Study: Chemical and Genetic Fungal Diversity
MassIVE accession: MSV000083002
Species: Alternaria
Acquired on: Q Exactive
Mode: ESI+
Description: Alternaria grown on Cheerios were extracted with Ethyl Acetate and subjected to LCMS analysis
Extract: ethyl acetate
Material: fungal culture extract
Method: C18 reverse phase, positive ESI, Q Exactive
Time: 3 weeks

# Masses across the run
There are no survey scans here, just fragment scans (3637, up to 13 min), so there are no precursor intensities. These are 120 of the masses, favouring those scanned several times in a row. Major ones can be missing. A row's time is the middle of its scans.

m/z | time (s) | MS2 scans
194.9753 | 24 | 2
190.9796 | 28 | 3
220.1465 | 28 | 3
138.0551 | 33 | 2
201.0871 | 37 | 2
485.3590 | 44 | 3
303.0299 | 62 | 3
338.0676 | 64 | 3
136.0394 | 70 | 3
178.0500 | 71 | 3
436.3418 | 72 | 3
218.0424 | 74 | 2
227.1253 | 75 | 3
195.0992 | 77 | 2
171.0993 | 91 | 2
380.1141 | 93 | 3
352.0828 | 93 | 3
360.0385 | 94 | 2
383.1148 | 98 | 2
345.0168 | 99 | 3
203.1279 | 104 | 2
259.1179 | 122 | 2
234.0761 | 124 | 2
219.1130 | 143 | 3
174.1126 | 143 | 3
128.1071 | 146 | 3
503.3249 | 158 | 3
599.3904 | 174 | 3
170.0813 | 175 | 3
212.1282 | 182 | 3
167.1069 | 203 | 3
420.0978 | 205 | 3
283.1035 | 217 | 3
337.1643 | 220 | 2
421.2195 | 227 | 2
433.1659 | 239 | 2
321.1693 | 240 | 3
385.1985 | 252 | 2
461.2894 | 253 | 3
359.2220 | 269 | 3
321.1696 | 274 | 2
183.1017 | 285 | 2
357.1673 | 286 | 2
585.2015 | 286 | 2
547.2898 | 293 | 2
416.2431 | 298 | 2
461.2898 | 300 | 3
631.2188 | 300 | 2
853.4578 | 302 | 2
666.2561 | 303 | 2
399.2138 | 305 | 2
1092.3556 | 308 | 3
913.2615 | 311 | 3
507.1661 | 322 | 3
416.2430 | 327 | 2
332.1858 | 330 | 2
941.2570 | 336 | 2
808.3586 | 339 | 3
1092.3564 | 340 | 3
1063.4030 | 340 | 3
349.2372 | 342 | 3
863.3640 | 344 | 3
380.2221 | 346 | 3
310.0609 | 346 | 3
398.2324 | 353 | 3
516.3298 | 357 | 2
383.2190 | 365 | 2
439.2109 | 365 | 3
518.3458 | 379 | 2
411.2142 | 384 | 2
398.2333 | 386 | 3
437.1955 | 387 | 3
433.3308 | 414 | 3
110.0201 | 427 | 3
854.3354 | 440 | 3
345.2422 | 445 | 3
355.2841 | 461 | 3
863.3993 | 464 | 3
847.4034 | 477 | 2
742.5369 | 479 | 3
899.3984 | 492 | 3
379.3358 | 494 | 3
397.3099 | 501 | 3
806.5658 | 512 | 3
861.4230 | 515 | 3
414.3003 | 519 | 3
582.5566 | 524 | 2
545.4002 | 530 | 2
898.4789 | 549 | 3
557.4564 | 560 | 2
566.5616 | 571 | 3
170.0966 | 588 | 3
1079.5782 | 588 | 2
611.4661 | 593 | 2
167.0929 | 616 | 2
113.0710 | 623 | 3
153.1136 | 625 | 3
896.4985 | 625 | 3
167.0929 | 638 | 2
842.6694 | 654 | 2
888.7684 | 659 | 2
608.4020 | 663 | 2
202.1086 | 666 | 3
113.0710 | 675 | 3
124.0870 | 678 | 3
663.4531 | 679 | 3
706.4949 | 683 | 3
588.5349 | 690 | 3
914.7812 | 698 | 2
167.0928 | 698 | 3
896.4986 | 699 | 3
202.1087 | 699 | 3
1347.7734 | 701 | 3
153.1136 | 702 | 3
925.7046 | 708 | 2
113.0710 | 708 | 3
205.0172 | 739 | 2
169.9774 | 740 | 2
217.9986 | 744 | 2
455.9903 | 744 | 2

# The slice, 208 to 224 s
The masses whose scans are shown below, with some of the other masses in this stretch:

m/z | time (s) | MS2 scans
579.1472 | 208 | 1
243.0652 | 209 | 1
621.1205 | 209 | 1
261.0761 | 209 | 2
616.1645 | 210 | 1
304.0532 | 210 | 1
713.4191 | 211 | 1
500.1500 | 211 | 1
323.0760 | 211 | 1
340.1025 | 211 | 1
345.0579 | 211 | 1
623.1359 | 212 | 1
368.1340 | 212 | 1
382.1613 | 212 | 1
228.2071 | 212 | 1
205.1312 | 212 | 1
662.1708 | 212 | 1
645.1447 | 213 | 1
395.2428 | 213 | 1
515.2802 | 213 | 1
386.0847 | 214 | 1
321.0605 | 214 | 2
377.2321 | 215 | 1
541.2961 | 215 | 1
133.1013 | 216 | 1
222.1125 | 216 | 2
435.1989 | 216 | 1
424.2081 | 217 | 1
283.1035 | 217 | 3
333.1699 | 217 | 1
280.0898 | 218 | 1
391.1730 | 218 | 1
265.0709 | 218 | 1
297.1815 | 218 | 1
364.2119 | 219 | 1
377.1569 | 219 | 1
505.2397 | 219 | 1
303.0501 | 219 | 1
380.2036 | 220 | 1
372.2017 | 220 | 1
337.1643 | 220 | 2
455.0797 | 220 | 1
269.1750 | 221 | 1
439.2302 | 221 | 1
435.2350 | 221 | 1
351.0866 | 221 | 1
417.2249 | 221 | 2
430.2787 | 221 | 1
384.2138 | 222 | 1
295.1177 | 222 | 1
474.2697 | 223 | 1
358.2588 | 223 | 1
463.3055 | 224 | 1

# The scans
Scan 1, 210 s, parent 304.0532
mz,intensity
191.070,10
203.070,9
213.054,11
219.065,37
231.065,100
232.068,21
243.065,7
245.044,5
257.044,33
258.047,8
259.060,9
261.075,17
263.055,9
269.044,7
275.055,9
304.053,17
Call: Ion formula probably C15H11O7+. What was isolated is the M+1 isotope of that ion.

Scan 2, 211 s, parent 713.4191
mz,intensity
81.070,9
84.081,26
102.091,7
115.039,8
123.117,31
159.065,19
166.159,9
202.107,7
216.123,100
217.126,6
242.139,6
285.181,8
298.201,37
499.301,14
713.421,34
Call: Ion formula probably C36H61N2O12+.
Annotated peaks: 81.070 = C6H9+; 84.081 = C5H10N+; 102.091 = C5H12NO+; 115.039 = C5H7O3+; 123.117 = C9H15+; 159.065 = C7H11O4+; 166.159 = C11H20N+; 202.107 = C9H16NO4+; 216.123 = C10H18NO4+; 242.139 = C12H20NO4+; 285.181 = C14H25N2O4+; 298.201 = C16H28NO4+; 499.301 = C25H43N2O8+; 713.421 = C36H61N2O12+ (precursor)

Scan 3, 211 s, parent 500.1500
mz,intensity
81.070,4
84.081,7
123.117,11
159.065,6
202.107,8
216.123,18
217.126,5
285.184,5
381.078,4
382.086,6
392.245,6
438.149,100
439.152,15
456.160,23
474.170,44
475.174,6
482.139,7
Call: Mass differences fit CO2 to 456.160. Fragments with one fitting formula: 159.065 C7H11O4+, 123.117 C9H15+, 84.081 C5H10N+.

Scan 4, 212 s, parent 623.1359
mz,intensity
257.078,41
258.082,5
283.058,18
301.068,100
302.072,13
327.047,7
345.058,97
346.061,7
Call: Ion formula probably C29H28NaO14+. This ion alone may not settle the call.
Annotated peaks: 257.078 = C13H14NaO4+; 283.058 = C14H12NaO5+; 301.068 = C14H14NaO6+; 327.047 = C15H12NaO7+; 345.058 = C15H14NaO8+

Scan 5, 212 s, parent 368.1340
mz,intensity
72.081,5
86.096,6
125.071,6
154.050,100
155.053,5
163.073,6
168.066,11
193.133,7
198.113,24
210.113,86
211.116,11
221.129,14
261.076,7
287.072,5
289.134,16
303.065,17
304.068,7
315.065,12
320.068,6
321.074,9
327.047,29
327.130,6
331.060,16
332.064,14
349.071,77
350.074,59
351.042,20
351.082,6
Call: Ion formula probably C17H22NO8+. A better scan would help confirm this.

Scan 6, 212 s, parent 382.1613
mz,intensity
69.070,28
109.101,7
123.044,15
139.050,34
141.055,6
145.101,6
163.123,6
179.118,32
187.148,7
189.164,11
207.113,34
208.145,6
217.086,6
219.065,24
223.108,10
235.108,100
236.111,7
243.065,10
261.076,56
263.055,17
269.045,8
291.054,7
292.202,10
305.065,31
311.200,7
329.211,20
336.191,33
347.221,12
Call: Ion formula probably C20H25NNaO5+. A better scan would help confirm this.

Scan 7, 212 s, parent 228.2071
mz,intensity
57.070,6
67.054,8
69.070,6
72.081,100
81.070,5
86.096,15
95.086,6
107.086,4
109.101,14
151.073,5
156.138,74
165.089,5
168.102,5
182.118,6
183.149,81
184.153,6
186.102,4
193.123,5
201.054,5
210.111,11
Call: Ion formula C12H26N3O+; adduct and structure open. A better scan would help confirm this.
Annotated peaks: 57.070 = C4H9+; 67.054 = C5H7+; 69.070 = C5H9+; 72.081 = C4H10N+; 81.070 = C6H9+; 86.096 = C5H12N+; 95.086 = C7H11+; 107.086 = C8H11+; 109.101 = C8H13+; 156.138 = C9H18NO+; 183.149 = C10H19N2O+

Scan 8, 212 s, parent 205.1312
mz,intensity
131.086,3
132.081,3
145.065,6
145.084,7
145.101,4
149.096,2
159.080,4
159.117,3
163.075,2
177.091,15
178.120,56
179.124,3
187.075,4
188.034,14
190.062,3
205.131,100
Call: Ion formula probably C10H18N2NaO+. A better scan would help confirm this.
Annotated peaks: 131.086 = C10H11+; 132.081 = C9H10N+; 149.096 = C10H13O+; 178.120 = C9H17NNaO+; 205.131 = C10H18N2NaO+ (precursor)

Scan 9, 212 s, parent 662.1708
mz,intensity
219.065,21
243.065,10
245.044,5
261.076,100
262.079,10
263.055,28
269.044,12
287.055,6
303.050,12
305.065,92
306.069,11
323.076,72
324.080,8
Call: Ion formula probably C30H32NO16+. This ion alone may not settle the call.
Annotated peaks: 219.065 = C12H11O4+; 243.065 = C14H11O4+; 245.044 = C13H9O5+; 261.076 = C14H13O5+; 263.055 = C13H11O6+; 269.044 = C15H9O5+; 287.055 = C15H11O6+; 303.050 = C15H11O7+; 305.065 = C15H13O7+; 323.076 = C15H15O8+

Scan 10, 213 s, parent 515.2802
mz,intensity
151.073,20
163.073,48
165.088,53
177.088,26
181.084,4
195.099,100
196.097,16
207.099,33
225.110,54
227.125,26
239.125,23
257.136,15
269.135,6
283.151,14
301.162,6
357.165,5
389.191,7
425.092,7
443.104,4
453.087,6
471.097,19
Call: Not annotated.

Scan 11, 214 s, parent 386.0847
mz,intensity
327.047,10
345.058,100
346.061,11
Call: Ion formula probably C17H17NNaO8+. This ion alone may not settle the call.
Annotated peaks: 327.047 = C15H12NaO7+; 345.058 = C15H14NaO8+

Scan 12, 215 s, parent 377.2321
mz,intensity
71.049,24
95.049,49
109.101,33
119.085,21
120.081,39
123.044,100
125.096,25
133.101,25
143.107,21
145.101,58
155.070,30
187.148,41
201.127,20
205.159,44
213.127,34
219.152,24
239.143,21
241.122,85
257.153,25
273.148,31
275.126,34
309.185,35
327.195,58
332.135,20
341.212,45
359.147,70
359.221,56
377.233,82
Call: Mass differences fit H2O to 359.221, 2 H2O to 341.212. Fragments with one fitting formula: 155.070 C8H11O3+, 145.101 C11H13+, 143.107 C8H15O2+, 133.101 C10H13+, 125.096 C8H13O+, 123.044 C7H7O2+, 120.081 C8H10N+, 119.085 C9H11+, 109.101 C8H13+, 95.049 C6H7O+, 71.049 C4H7O+. Commonly read as 120.081 (phenylalanine immonium), though other structures fit.

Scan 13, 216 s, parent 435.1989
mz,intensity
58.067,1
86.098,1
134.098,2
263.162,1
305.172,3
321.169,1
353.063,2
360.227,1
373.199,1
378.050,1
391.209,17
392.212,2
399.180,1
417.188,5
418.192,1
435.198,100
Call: Ion C21H32NaO8+, likely [M+Na]+ of C21H32O8; structure open.
Annotated peaks: 263.162 = C14H24NaO3+; 305.172 = C16H26NaO4+; 373.199 = C20H30NaO5+; 391.209 = C20H32NaO6+; 417.188 = C21H30NaO7+; 435.198 = C21H32NaO8+ (precursor)

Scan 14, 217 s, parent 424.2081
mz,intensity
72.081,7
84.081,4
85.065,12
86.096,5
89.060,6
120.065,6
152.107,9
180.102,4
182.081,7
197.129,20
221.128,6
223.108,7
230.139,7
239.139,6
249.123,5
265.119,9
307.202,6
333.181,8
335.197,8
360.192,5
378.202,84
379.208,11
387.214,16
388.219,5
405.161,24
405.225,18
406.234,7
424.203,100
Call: Mass differences fit CH2O2 to 378.202. Ranked ion formulas (unconfirmed): C20H30N3O7+ 0.55. The first would be C20H29N3O7 as [M+H]+. Assuming C20H30N3O7+: peaks explained: 378.202 C19H28N3O5+, 360.192 C19H26N3O4+, 335.197 C18H27N2O4+, 333.181 C18H25N2O4+, 307.202 C17H27N2O3+, 265.119 C13H17N2O4+, 249.123 C13H17N2O3+, 239.139 C12H19N2O3+, 230.139 C11H20NO4+, 223.108 C11H15N2O3+, 221.128 C12H17N2O2+, 197.129 C10H17N2O2+, 182.081 C9H12NO3+, 180.102 C10H14NO2+, 152.107 C9H14NO+, 120.065 C4H10NO3+, 89.060 C4H9O2+, 86.096 C5H12N+, 85.065 C5H9O+, 84.081 C5H10N+, 72.081 C4H10N+.

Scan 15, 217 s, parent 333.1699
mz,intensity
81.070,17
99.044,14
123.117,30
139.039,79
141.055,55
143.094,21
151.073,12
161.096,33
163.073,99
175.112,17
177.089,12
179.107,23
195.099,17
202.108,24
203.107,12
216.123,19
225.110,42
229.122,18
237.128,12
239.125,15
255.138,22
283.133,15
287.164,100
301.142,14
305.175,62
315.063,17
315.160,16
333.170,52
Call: Ion formula C19H25O5+; adduct and structure open.
Annotated peaks: 81.070 = C6H9+; 99.044 = C5H7O2+; 123.117 = C9H15+; 139.039 = C7H7O3+; 141.055 = C7H9O3+; 161.096 = C11H13O+; 175.112 = C12H15O+; 179.107 = C11H15O2+; 203.107 = C13H15O2+; 229.122 = C15H17O2+; 237.128 = C17H17O+; 255.138 = C17H19O2+; 283.133 = C18H19O3+; 287.164 = C18H23O3+; 305.175 = C18H25O4+; 315.160 = C19H23O4+; 333.170 = C19H25O5+ (precursor)

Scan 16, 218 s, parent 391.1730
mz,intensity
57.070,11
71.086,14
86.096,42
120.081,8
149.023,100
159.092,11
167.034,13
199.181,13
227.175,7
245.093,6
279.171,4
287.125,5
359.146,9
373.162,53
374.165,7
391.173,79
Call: Mass differences fit H2O to 373.162. Ranked ion formulas (unconfirmed): C17H23N6O5+ 0.56. The first would be C17H22N6O5 as [M+H]+. Assuming C17H23N6O5+: assigned ions: 373.162 C17H21N6O4+, 359.146 C16H19N6O4+, 287.125 C13H15N6O2+, 279.171 C15H23N2O3+, 245.093 C13H13N2O3+, 167.034 C8H7O4+, 159.092 C10H11N2+, 149.023 C8H5O3+, 120.081 C8H10N+, 86.096 C5H12N+, 71.086 C5H11+, 57.070 C4H9+.

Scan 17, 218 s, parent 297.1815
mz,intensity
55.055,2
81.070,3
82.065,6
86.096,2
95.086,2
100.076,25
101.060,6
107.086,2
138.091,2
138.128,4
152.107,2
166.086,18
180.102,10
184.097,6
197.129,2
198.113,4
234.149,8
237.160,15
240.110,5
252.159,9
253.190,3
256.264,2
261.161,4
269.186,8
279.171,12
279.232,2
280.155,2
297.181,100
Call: Ion formula probably C15H25N2O4+. This spectrum alone may not be enough to confirm it.
Annotated peaks: 55.055 = C4H7+; 81.070 = C6H9+; 82.065 = C5H8N+; 86.096 = C5H12N+; 95.086 = C7H11+; 100.076 = C5H10NO+; 101.060 = C5H9O2+; 107.086 = C8H11+; 138.091 = C8H12NO+; 138.128 = C9H16N+; 152.107 = C9H14NO+; 166.086 = C9H12NO2+; 180.102 = C10H14NO2+; 184.097 = C9H14NO3+; 197.129 = C10H17N2O2+; 198.113 = C10H16NO3+; 234.149 = C14H20NO2+; 237.160 = C13H21N2O2+; 240.110 = C11H16N2O4+•; 252.159 = C14H22NO3+; 253.190 = C14H25N2O2+; 269.186 = C14H25N2O3+; 279.171 = C15H23N2O3+; 280.155 = C15H22NO4+; 297.181 = C15H25N2O4+ (precursor)

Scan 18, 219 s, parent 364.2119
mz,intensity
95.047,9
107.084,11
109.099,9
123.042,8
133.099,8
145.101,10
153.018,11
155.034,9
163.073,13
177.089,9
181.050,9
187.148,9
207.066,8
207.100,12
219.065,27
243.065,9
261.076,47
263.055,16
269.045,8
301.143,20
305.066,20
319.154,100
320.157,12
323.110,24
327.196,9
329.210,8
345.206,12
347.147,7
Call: Ion C20H30NO5+, likely [M+NH4]+ of C20H26O5; structure open.
Annotated peaks: 145.101 = C11H13+; 153.018 = C7H5O4+; 155.034 = C7H7O4+; 181.050 = C9H9O4+; 187.148 = C14H19+; 207.066 = C11H11O4+; 219.065 = C12H11O4+; 301.143 = C18H21O4+; 319.154 = C18H23O5+

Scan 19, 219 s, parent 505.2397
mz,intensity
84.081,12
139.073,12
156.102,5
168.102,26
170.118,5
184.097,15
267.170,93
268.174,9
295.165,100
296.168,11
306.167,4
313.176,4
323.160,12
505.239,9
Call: Fragments with one fitting formula: 170.118 C9H16NO2+, 84.081 C5H10N+.

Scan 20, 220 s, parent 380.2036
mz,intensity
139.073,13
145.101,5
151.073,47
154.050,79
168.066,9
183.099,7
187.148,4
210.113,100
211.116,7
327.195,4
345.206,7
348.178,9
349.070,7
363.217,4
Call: Fragments with one fitting formula: 168.066 C8H10NO3+, 154.050 C7H8NO3+.

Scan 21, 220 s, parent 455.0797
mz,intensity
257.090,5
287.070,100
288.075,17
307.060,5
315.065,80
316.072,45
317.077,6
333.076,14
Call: No annotation.

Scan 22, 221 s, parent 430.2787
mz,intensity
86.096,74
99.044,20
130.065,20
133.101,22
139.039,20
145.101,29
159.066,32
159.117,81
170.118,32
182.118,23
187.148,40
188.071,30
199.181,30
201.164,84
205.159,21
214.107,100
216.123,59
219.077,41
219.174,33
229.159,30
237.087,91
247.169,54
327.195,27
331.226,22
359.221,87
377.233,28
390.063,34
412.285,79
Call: Ion formula probably C22H40NO7+.
Annotated peaks: 99.044 = C5H7O2+; 133.101 = C10H13+; 139.039 = C7H7O3+; 145.101 = C11H13+; 159.066 = C7H11O4+; 159.117 = C12H15+; 170.118 = C9H16NO2+; 182.118 = C10H16NO2+; 187.148 = C14H19+; 188.071 = C11H10NO2+; 201.164 = C15H21+; 205.159 = C14H21O+; 214.107 = C10H16NO4+; 216.123 = C10H18NO4+; 219.174 = C15H23O+; 229.159 = C16H21O+; 327.195 = C21H27O3+; 331.226 = C21H31O3+; 359.221 = C22H31O4+; 377.233 = C22H33O5+

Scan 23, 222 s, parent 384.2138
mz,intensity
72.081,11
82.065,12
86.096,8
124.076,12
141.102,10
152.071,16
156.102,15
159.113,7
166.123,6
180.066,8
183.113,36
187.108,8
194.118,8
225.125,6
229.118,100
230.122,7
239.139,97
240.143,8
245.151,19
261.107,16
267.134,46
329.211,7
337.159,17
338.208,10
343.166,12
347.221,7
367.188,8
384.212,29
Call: Ion C18H30N3O6+, likely [M+H]+ of C18H29N3O6; structure open.
Annotated peaks: 72.081 = C4H10N+; 82.065 = C5H8N+; 86.096 = C5H12N+; 124.076 = C7H10NO+; 141.102 = C7H13N2O+; 152.071 = C8H10NO2+; 156.102 = C8H14NO2+; 159.113 = C7H15N2O2+; 166.123 = C10H16NO+; 180.066 = C9H10NO3+; 183.113 = C9H15N2O2+; 187.108 = C8H15N2O3+; 194.118 = C11H16NO2+; 229.118 = C10H17N2O4+; 239.139 = C12H19N2O3+; 245.151 = C14H19N3O+•; 267.134 = C13H19N2O4+; 338.208 = C17H28N3O4+; 384.212 = C18H30N3O6+ (precursor)

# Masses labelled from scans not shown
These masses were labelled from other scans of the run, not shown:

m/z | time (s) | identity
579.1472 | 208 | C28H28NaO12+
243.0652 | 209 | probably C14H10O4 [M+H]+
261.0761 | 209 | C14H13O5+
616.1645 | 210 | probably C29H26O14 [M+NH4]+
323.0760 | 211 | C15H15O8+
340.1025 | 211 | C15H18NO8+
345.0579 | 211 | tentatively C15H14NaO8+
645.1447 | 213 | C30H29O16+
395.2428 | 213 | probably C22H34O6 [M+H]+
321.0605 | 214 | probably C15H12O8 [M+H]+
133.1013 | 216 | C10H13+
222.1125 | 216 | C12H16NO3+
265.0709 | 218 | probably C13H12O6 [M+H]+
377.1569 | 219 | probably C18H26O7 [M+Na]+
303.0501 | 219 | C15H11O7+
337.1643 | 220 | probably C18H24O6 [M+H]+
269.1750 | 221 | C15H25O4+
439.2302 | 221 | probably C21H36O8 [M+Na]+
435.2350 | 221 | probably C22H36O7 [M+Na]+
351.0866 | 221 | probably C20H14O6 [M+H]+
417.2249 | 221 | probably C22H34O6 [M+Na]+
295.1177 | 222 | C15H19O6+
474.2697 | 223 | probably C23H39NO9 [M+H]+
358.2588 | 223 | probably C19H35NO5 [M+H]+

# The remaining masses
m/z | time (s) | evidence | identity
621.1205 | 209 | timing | probably [M+Na]+ of the molecule that gives 616.1645 (C29H26O14)
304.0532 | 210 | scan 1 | perhaps an isotope peak of C15H11O7+
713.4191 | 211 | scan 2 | tentatively C36H61N2O12+
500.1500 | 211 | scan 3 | unknown
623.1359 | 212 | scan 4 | tentatively C29H28NaO14+
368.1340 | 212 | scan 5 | tentatively C17H22NO8+
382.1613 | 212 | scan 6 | tentatively C20H25NNaO5+
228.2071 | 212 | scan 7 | probably C12H26N3O+
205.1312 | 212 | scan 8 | tentatively C10H18N2NaO+
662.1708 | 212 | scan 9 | tentatively C30H32NO16+
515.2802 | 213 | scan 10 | unknown
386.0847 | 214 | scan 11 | tentatively C17H17NNaO8+
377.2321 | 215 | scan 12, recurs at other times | unknown (perhaps background, or a peak's tail)
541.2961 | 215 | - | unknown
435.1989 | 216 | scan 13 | probably C21H32O8 [M+Na]+
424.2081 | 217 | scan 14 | unknown
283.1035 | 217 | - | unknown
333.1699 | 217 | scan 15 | C19H25O5+
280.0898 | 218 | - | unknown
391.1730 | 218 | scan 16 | unknown
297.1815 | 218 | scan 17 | tentatively C15H25N2O4+
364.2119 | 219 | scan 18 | probably C20H26O5 [M+NH4]+
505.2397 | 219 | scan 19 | unknown
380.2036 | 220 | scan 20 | unknown
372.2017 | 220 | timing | probably [M+NH4]+ of the molecule that gives 377.1569 (C18H26O7)
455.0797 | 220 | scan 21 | unknown
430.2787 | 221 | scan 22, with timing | probably [M+NH4]+ of the molecule that gives 435.2350 (C22H36O7)
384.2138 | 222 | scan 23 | probably C18H29N3O6 [M+H]+
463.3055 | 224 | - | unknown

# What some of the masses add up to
- At 210 s, 2 masses probably come from one molecule, C29H26O14: 616.1645 [M+NH4]+ and 621.1205 [M+Na]+.
- At 219 s, 2 masses probably come from one molecule, C18H26O7: 377.1569 [M+Na]+ and 372.2017 [M+NH4]+.
- At 221 s, 2 masses probably come from one molecule, C22H36O7: 435.2350 [M+Na]+ and 430.2787 [M+NH4]+.